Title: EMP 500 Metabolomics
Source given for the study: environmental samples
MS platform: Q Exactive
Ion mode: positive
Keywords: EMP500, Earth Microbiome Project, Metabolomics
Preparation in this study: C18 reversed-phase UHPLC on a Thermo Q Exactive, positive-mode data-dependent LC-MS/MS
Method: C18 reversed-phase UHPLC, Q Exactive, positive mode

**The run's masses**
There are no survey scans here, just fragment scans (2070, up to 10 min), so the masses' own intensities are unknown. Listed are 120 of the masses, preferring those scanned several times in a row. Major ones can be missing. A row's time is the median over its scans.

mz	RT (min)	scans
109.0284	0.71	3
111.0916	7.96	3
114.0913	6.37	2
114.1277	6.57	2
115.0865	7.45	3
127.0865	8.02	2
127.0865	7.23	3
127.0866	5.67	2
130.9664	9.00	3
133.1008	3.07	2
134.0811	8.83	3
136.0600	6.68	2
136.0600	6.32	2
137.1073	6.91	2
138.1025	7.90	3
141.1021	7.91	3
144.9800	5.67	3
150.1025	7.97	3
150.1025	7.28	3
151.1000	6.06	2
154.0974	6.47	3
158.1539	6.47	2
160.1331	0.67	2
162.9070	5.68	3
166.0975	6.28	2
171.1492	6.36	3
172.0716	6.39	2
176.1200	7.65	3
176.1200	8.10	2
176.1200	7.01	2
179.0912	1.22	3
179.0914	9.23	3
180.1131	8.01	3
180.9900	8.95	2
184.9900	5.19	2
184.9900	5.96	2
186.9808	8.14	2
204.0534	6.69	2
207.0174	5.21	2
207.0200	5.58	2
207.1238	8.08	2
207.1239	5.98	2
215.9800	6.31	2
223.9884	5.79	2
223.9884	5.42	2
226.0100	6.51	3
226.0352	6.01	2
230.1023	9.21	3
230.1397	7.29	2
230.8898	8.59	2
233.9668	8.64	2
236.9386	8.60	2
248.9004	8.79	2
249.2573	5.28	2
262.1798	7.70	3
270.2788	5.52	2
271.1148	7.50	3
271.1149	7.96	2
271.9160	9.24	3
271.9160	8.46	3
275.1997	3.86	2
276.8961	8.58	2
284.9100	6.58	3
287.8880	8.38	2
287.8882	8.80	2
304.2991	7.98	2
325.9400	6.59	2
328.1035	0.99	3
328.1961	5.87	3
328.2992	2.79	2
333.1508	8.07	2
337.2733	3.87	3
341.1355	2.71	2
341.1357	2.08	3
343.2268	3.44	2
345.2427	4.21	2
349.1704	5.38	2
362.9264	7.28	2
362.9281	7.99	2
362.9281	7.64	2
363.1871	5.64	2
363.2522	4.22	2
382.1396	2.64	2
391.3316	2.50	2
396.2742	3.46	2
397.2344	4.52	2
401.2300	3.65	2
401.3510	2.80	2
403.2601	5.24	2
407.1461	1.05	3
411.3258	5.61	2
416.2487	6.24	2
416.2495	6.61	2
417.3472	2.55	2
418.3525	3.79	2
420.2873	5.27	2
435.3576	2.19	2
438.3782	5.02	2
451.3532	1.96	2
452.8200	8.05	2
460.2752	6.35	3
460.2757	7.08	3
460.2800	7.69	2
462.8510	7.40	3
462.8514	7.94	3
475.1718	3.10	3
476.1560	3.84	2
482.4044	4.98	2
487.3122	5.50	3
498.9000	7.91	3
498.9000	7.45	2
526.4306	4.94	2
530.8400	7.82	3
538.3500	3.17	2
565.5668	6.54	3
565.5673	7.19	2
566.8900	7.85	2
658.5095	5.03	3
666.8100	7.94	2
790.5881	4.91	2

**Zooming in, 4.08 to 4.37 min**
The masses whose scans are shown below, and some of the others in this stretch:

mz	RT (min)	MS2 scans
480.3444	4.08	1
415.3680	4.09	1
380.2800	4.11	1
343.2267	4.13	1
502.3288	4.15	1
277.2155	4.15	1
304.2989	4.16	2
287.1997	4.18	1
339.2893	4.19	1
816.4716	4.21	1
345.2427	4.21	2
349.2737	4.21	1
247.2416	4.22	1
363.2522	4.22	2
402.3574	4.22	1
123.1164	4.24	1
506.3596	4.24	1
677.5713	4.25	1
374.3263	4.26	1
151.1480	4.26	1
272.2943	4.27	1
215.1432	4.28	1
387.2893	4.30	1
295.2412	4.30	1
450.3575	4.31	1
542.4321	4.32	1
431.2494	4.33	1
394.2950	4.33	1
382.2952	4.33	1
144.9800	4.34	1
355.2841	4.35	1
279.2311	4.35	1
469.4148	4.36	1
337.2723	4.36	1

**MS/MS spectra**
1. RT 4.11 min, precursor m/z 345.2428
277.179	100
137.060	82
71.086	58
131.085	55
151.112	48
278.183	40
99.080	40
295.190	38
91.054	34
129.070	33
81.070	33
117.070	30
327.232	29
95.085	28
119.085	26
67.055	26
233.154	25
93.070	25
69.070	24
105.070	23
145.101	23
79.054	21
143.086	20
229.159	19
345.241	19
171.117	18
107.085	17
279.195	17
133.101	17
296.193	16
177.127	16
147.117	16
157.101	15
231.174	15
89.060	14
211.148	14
Composition C22H33O3+; not identified further.
Peaks: 67.055 = C5H7+; 69.070 = C5H9+; 71.086 = C5H11+; 79.054 = C6H7+; 81.070 = C6H9+; 91.054 = C7H7+; 93.070 = C7H9+; 95.085 = C7H11+; 99.080 = C6H11O+; 105.070 = C8H9+; 107.085 = C8H11+; 117.070 = C9H9+; 119.085 = C9H11+; 129.070 = C10H9+; 131.085 = C10H11+; 133.101 = C10H13+; 137.060 = C8H9O2+; 143.086 = C11H11+; 145.101 = C11H13+; 147.117 = C11H15+; 151.112 = C10H15O+; 157.101 = C12H13+; 171.117 = C13H15+; 177.127 = C12H17O+; 211.148 = C16H19+; 229.159 = C16H21O+; 231.174 = C16H23O+; 233.154 = C15H21O2+; 277.179 = C17H25O3+; 279.195 = C17H27O3+; 327.232 = C22H31O2+; 345.241 = C22H33O3+ (precursor)

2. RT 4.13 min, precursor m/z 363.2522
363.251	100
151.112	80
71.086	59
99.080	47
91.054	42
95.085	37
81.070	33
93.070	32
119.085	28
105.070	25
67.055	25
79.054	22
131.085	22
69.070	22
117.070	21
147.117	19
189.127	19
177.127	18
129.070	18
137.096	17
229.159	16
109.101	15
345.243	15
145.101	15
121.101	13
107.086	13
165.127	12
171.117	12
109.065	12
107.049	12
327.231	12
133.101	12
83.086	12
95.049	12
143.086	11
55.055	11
Composition C22H35O4+; not identified further.
Peaks: 55.055 = C4H7+; 67.055 = C5H7+; 69.070 = C5H9+; 71.086 = C5H11+; 79.054 = C6H7+; 81.070 = C6H9+; 83.086 = C6H11+; 91.054 = C7H7+; 93.070 = C7H9+; 95.049 = C6H7O+; 95.085 = C7H11+; 99.080 = C6H11O+; 105.070 = C8H9+; 107.049 = C7H7O+; 107.086 = C8H11+; 109.065 = C7H9O+; 109.101 = C8H13+; 117.070 = C9H9+; 119.085 = C9H11+; 121.101 = C9H13+; 129.070 = C10H9+; 131.085 = C10H11+; 133.101 = C10H13+; 137.096 = C9H13O+; 143.086 = C11H11+; 145.101 = C11H13+; 147.117 = C11H15+; 151.112 = C10H15O+; 165.127 = C11H17O+; 171.117 = C13H15+; 177.127 = C12H17O+; 189.127 = C13H17O+; 229.159 = C16H21O+; 327.231 = C22H31O2+; 345.243 = C22H33O3+; 363.251 = C22H35O4+ (precursor)

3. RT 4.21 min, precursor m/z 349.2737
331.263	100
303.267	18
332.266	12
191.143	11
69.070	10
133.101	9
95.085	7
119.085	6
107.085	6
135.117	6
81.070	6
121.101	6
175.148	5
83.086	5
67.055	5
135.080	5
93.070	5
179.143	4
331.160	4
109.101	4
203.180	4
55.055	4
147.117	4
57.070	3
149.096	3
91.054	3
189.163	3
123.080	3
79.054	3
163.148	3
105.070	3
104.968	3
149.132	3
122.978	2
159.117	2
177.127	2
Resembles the [M+H-H2O]+ spectrum of FA 18:3 (m/z 261.2213); the precursor differs by +C4H8O2. That gives C22H37O3+. The formula is firmer than the structure.
Peaks: 55.055 = C4H7+; 57.070 = C4H9+; 67.055 = C5H7+; 69.070 = C5H9+; 79.054 = C6H7+; 81.070 = C6H9+; 83.086 = C6H11+; 91.054 = C7H7+; 93.070 = C7H9+; 95.085 = C7H11+; 105.070 = C8H9+; 107.085 = C8H11+; 109.101 = C8H13+; 119.085 = C9H11+; 121.101 = C9H13+; 123.080 = C8H11O+; 133.101 = C10H13+; 135.080 = C9H11O+; 135.117 = C10H15+; 147.117 = C11H15+; 149.096 = C10H13O+; 149.132 = C11H17+; 159.117 = C12H15+; 163.148 = C12H19+; 175.148 = C13H19+; 179.143 = C12H19O+; 189.163 = C14H21+; 203.180 = C15H23+; 331.263 = C22H35O2+

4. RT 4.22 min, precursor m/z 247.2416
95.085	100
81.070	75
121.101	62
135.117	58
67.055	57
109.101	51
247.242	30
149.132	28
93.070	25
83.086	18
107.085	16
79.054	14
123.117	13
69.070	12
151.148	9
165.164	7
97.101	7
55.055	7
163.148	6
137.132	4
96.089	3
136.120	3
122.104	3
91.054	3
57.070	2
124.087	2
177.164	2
Composition C18H31+; not identified further.
Peaks: 55.055 = C4H7+; 67.055 = C5H7+; 69.070 = C5H9+; 79.054 = C6H7+; 81.070 = C6H9+; 83.086 = C6H11+; 93.070 = C7H9+; 95.085 = C7H11+; 97.101 = C7H13+; 107.085 = C8H11+; 109.101 = C8H13+; 121.101 = C9H13+; 123.117 = C9H15+; 135.117 = C10H15+; 137.132 = C10H17+; 149.132 = C11H17+; 151.148 = C11H19+; 163.148 = C12H19+; 165.164 = C12H21+; 247.242 = C18H31+ (precursor)

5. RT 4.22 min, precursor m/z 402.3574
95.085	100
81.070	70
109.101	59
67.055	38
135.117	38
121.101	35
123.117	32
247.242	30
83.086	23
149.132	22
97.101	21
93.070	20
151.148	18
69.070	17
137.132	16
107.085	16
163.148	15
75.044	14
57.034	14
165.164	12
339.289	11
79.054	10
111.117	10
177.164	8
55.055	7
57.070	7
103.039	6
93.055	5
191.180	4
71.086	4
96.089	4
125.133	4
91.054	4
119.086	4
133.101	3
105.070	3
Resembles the [M+NH4]+ spectrum of MG 18:1 (m/z 374.3265); the precursor differs by +C2H4. That gives C23H44O4 ([M+NH4]+). Treat the relationship as a lead only.
Peaks: 71.086 = C5H11+; 75.044 = C3H7O2+; 79.054 = C6H7+; 81.070 = C6H9+; 83.086 = C6H11+; 91.054 = C7H7+; 93.070 = C7H9+; 95.085 = C7H11+; 97.101 = C7H13+; 105.070 = C8H9+; 107.085 = C8H11+; 109.101 = C8H13+; 111.117 = C8H15+; 119.086 = C9H11+; 121.101 = C9H13+; 123.117 = C9H15+; 125.133 = C9H17+; 135.117 = C10H15+; 137.132 = C10H17+; 149.132 = C11H17+; 151.148 = C11H19+; 163.148 = C12H19+; 165.164 = C12H21+; 177.164 = C13H21+; 191.180 = C14H23+; 339.289 = C21H39O3+

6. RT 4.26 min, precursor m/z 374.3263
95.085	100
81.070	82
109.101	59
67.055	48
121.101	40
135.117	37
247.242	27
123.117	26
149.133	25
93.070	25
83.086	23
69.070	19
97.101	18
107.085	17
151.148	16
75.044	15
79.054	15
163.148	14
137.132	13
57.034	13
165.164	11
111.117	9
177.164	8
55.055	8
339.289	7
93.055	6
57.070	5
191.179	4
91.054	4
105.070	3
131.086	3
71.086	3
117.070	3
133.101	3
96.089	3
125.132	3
C21H40O4, [M+NH4]+: MG 18:1 or an isomer (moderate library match). Double-bond position and branching are not determined. (monoacylglycerol).
Peaks: 71.086 = C5H11+; 75.044 = C3H7O2+; 79.054 = C6H7+; 81.070 = C6H9+; 83.086 = C6H11+; 91.054 = C7H7+; 93.070 = C7H9+; 95.085 = C7H11+; 97.101 = C7H13+; 107.085 = C8H11+; 109.101 = C8H13+; 111.117 = C8H15+; 121.101 = C9H13+; 123.117 = C9H15+; 125.132 = C9H17+; 135.117 = C10H15+; 137.132 = C10H17+; 149.133 = C11H17+; 151.148 = C11H19+; 163.148 = C12H19+; 165.164 = C12H21+; 177.164 = C13H21+; 191.179 = C14H23+; 247.242 = C18H31+; 339.289 = C21H39O3+

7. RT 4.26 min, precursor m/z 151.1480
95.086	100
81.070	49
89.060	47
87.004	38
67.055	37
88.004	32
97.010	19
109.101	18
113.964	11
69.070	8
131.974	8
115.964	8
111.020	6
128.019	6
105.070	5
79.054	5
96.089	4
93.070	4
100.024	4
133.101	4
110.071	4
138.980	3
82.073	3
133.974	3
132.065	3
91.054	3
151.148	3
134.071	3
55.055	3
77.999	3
Composition C11H19+; not identified further.
Possible structures for C11H20O [M+H-H2O]+ (probability): CC=CC=CC(O)CCCCC (in silico): 0.04; undeca-1,3-dien-5-ol, C=CC=CC(O)CCCCCC: 0.04; something else: 0.92
Peaks: 67.055 = C5H7+; 69.070 = C5H9+; 79.054 = C6H7+; 81.070 = C6H9+; 93.070 = C7H9+; 95.086 = C7H11+; 109.101 = C8H13+; 151.148 = C11H19+ (precursor)

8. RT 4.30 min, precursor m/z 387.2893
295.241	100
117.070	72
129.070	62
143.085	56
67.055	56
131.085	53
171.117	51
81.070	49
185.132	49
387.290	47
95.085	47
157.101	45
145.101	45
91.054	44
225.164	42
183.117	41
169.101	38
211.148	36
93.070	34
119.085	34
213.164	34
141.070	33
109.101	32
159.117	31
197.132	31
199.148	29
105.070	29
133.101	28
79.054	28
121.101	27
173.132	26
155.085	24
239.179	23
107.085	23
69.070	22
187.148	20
Composition C25H39O3+; not identified further. Class: Glycerolipids.
Peaks: 67.055 = C5H7+; 69.070 = C5H9+; 79.054 = C6H7+; 81.070 = C6H9+; 91.054 = C7H7+; 93.070 = C7H9+; 95.085 = C7H11+; 105.070 = C8H9+; 107.085 = C8H11+; 109.101 = C8H13+; 117.070 = C9H9+; 119.085 = C9H11+; 121.101 = C9H13+; 129.070 = C10H9+; 131.085 = C10H11+; 133.101 = C10H13+; 141.070 = C11H9+; 143.085 = C11H11+; 145.101 = C11H13+; 155.085 = C12H11+; 157.101 = C12H13+; 159.117 = C12H15+; 169.101 = C13H13+; 171.117 = C13H15+; 173.132 = C13H17+; 183.117 = C14H15+; 185.132 = C14H17+; 187.148 = C14H19+; 197.132 = C15H17+; 199.148 = C15H19+; 211.148 = C16H19+; 213.164 = C16H21+; 225.164 = C17H21+; 239.179 = C18H23+; 295.241 = C22H31+; 387.290 = C25H39O3+ (precursor)

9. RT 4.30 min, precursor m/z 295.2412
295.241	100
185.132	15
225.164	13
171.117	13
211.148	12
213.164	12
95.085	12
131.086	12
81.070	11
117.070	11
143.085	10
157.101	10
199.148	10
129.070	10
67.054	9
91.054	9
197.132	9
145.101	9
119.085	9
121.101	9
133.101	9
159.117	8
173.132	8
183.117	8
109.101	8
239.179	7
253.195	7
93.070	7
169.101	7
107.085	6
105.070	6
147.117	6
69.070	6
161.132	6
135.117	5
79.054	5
Composition C22H31+; not identified further.
Peaks: 67.054 = C5H7+; 69.070 = C5H9+; 79.054 = C6H7+; 81.070 = C6H9+; 91.054 = C7H7+; 93.070 = C7H9+; 95.085 = C7H11+; 105.070 = C8H9+; 107.085 = C8H11+; 109.101 = C8H13+; 117.070 = C9H9+; 119.085 = C9H11+; 121.101 = C9H13+; 129.070 = C10H9+; 131.086 = C10H11+; 133.101 = C10H13+; 135.117 = C10H15+; 143.085 = C11H11+; 145.101 = C11H13+; 147.117 = C11H15+; 157.101 = C12H13+; 159.117 = C12H15+; 161.132 = C12H17+; 169.101 = C13H13+; 171.117 = C13H15+; 173.132 = C13H17+; 183.117 = C14H15+; 185.132 = C14H17+; 197.132 = C15H17+; 199.148 = C15H19+; 211.148 = C16H19+; 213.164 = C16H21+; 225.164 = C17H21+; 239.179 = C18H23+; 253.195 = C19H25+; 295.241 = C22H31+ (precursor)

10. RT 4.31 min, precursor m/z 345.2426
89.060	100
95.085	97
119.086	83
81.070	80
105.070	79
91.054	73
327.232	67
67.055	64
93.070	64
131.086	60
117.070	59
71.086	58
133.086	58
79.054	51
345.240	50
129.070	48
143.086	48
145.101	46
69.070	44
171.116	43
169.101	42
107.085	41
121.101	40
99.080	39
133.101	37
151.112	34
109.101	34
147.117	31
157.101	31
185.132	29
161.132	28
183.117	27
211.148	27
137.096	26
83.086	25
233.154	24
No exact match. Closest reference: FA 20:4;O ([M+H-H2O]+ 303.2319), shifted by +42.0106 (+C2H2O). Ion formula C22H33O3+. The link is tentative.
Peaks: 67.055 = C5H7+; 69.070 = C5H9+; 71.086 = C5H11+; 79.054 = C6H7+; 81.070 = C6H9+; 83.086 = C6H11+; 91.054 = C7H7+; 93.070 = C7H9+; 95.085 = C7H11+; 99.080 = C6H11O+; 105.070 = C8H9+; 107.085 = C8H11+; 109.101 = C8H13+; 117.070 = C9H9+; 119.086 = C9H11+; 121.101 = C9H13+; 129.070 = C10H9+; 131.086 = C10H11+; 133.101 = C10H13+; 137.096 = C9H13O+; 143.086 = C11H11+; 145.101 = C11H13+; 147.117 = C11H15+; 151.112 = C10H15O+; 157.101 = C12H13+; 161.132 = C12H17+; 171.116 = C13H15+; 183.117 = C14H15+; 327.232 = C22H31O2+; 345.240 = C22H33O3+ (precursor)

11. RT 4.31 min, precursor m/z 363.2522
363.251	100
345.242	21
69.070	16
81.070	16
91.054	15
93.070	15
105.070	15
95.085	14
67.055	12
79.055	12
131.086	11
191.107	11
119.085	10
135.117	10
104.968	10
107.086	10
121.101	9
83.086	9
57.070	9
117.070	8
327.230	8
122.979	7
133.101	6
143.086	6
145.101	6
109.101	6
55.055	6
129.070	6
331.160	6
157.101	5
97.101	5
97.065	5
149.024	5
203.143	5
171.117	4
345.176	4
Composition C22H35O4+; not identified further.
Peaks: 55.055 = C4H7+; 57.070 = C4H9+; 67.055 = C5H7+; 69.070 = C5H9+; 79.055 = C6H7+; 81.070 = C6H9+; 83.086 = C6H11+; 91.054 = C7H7+; 93.070 = C7H9+; 95.085 = C7H11+; 97.065 = C6H9O+; 97.101 = C7H13+; 105.070 = C8H9+; 107.086 = C8H11+; 109.101 = C8H13+; 117.070 = C9H9+; 119.085 = C9H11+; 121.101 = C9H13+; 129.070 = C10H9+; 131.086 = C10H11+; 133.101 = C10H13+; 135.117 = C10H15+; 143.086 = C11H11+; 145.101 = C11H13+; 149.024 = C8H5O3+; 157.101 = C12H13+; 171.117 = C13H15+; 191.107 = C12H15O2+; 203.143 = C14H19O+; 345.242 = C22H33O3+; 363.251 = C22H35O4+ (precursor)

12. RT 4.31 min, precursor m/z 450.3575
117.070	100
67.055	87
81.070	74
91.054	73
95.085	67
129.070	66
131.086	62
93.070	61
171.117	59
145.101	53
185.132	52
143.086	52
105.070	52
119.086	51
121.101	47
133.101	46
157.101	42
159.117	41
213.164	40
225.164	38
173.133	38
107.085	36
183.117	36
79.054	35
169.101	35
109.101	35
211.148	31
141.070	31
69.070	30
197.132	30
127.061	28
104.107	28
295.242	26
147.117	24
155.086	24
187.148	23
Best ion formula, uncertain: C27H48NO4+.
Peaks: 67.055 = C5H7+; 69.070 = C5H9+; 79.054 = C6H7+; 81.070 = C6H9+; 91.054 = C7H7+; 93.070 = C7H9+; 95.085 = C7H11+; 104.107 = C5H14NO+; 105.070 = C8H9+; 107.085 = C8H11+; 109.101 = C8H13+; 117.070 = C9H9+; 119.086 = C9H11+; 121.101 = C9H13+; 129.070 = C10H9+; 131.086 = C10H11+; 133.101 = C10H13+; 141.070 = C11H9+; 143.086 = C11H11+; 145.101 = C11H13+; 147.117 = C11H15+; 155.086 = C12H11+; 157.101 = C12H13+; 159.117 = C12H15+; 169.101 = C13H13+; 171.117 = C13H15+; 173.133 = C13H17+; 183.117 = C14H15+; 185.132 = C14H17+; 187.148 = C14H19+; 197.132 = C15H17+; 211.148 = C16H19+; 213.164 = C16H21+; 225.164 = C17H21+

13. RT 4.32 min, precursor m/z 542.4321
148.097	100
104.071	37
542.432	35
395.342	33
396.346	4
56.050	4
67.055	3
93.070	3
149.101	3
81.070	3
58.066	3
Formula only (level 4): C31H60NO4P, [M+H]+.
Peaks: 56.050 = C3H6N+; 542.432 = C31H61NO4P+ (precursor)

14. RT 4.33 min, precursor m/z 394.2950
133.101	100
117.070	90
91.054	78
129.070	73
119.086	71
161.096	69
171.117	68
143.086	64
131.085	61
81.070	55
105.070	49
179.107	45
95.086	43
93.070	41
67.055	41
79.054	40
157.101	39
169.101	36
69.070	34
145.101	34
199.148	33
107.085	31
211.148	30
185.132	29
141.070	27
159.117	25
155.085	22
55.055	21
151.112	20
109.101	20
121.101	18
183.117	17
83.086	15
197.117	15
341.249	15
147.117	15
Best ion formula, uncertain: C23H40NO4+.
Peaks: 55.055 = C4H7+; 67.055 = C5H7+; 69.070 = C5H9+; 79.054 = C6H7+; 81.070 = C6H9+; 83.086 = C6H11+; 91.054 = C7H7+; 93.070 = C7H9+; 95.086 = C7H11+; 105.070 = C8H9+; 107.085 = C8H11+; 109.101 = C8H13+; 117.070 = C9H9+; 119.086 = C9H11+; 121.101 = C9H13+; 129.070 = C10H9+; 131.085 = C10H11+; 133.101 = C10H13+; 141.070 = C11H9+; 143.086 = C11H11+; 145.101 = C11H13+; 147.117 = C11H15+; 151.112 = C10H15O+; 155.085 = C12H11+; 157.101 = C12H13+; 159.117 = C12H15+; 161.096 = C11H13O+; 169.101 = C13H13+; 171.117 = C13H15+; 179.107 = C11H15O2+; 183.117 = C14H15+; 185.132 = C14H17+; 197.117 = C11H17O3+; 199.148 = C15H19+; 211.148 = C16H19+; 341.249 = C23H33O2+

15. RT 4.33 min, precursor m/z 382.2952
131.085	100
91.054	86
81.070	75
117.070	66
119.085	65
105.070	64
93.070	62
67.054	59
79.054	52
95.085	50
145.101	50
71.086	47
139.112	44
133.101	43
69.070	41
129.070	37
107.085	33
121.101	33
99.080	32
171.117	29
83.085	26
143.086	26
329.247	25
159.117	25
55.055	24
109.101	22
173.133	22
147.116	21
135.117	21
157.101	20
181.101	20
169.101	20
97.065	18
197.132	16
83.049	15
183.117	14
Composition C22H40NO4+; not identified further.
Peaks: 55.055 = C4H7+; 67.054 = C5H7+; 69.070 = C5H9+; 71.086 = C5H11+; 79.054 = C6H7+; 81.070 = C6H9+; 83.049 = C5H7O+; 83.085 = C6H11+; 91.054 = C7H7+; 93.070 = C7H9+; 95.085 = C7H11+; 97.065 = C6H9O+; 99.080 = C6H11O+; 105.070 = C8H9+; 107.085 = C8H11+; 109.101 = C8H13+; 117.070 = C9H9+; 119.085 = C9H11+; 121.101 = C9H13+; 129.070 = C10H9+; 131.085 = C10H11+; 133.101 = C10H13+; 135.117 = C10H15+; 139.112 = C9H15O+; 143.086 = C11H11+; 145.101 = C11H13+; 147.116 = C11H15+; 157.101 = C12H13+; 159.117 = C12H15+; 169.101 = C13H13+; 171.117 = C13H15+; 173.133 = C13H17+; 181.101 = C14H13+; 183.117 = C14H15+; 197.132 = C15H17+; 329.247 = C22H33O2+

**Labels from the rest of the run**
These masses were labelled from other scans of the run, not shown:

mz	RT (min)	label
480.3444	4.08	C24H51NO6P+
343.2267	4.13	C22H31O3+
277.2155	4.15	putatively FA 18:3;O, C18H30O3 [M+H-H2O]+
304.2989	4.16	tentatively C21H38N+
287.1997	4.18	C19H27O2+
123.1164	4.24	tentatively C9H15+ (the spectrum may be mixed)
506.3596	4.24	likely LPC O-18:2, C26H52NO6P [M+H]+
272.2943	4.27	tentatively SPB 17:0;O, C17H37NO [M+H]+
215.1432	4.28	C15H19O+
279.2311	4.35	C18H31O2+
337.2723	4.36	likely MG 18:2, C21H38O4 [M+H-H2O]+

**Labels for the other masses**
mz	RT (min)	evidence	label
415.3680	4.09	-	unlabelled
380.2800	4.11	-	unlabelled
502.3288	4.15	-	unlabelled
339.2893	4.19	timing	probably [M+H-H2O]+ of the molecule that gives 374.3263 (tentatively MG 18:1 or an isomer)
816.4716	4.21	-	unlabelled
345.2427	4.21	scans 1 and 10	C22H33O3+
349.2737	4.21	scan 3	C22H37O3+
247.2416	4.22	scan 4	C18H31+
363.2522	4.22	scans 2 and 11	C22H35O4+
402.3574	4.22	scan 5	probably C23H44O4 [M+NH4]+
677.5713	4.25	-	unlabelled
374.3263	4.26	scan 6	tentatively MG 18:1 or an isomer, C21H40O4 [M+NH4]+
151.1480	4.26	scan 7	C11H19+
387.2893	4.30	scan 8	C25H39O3+
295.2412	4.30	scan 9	C22H31+
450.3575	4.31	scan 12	tentatively C27H48NO4+
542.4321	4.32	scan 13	probably C31H60NO4P [M+H]+
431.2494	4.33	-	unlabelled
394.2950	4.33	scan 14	tentatively C23H40NO4+
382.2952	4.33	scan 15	C22H40NO4+
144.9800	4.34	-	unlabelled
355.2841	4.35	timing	probably [M+H]+ of the molecule that gives 337.2723 (likely MG 18:2)
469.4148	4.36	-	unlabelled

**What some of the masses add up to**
- At 4.26 min, 2 masses probably come from one molecule, tentatively MG 18:1 or an isomer (C21H40O4): 374.3263 [M+NH4]+ and 339.2893 [M+H-H2O]+.
- At 4.36 min, 2 masses probably come from one molecule, likely MG 18:2 (C21H38O4): 337.2723 [M+H-H2O]+ and 355.2841 [M+H]+.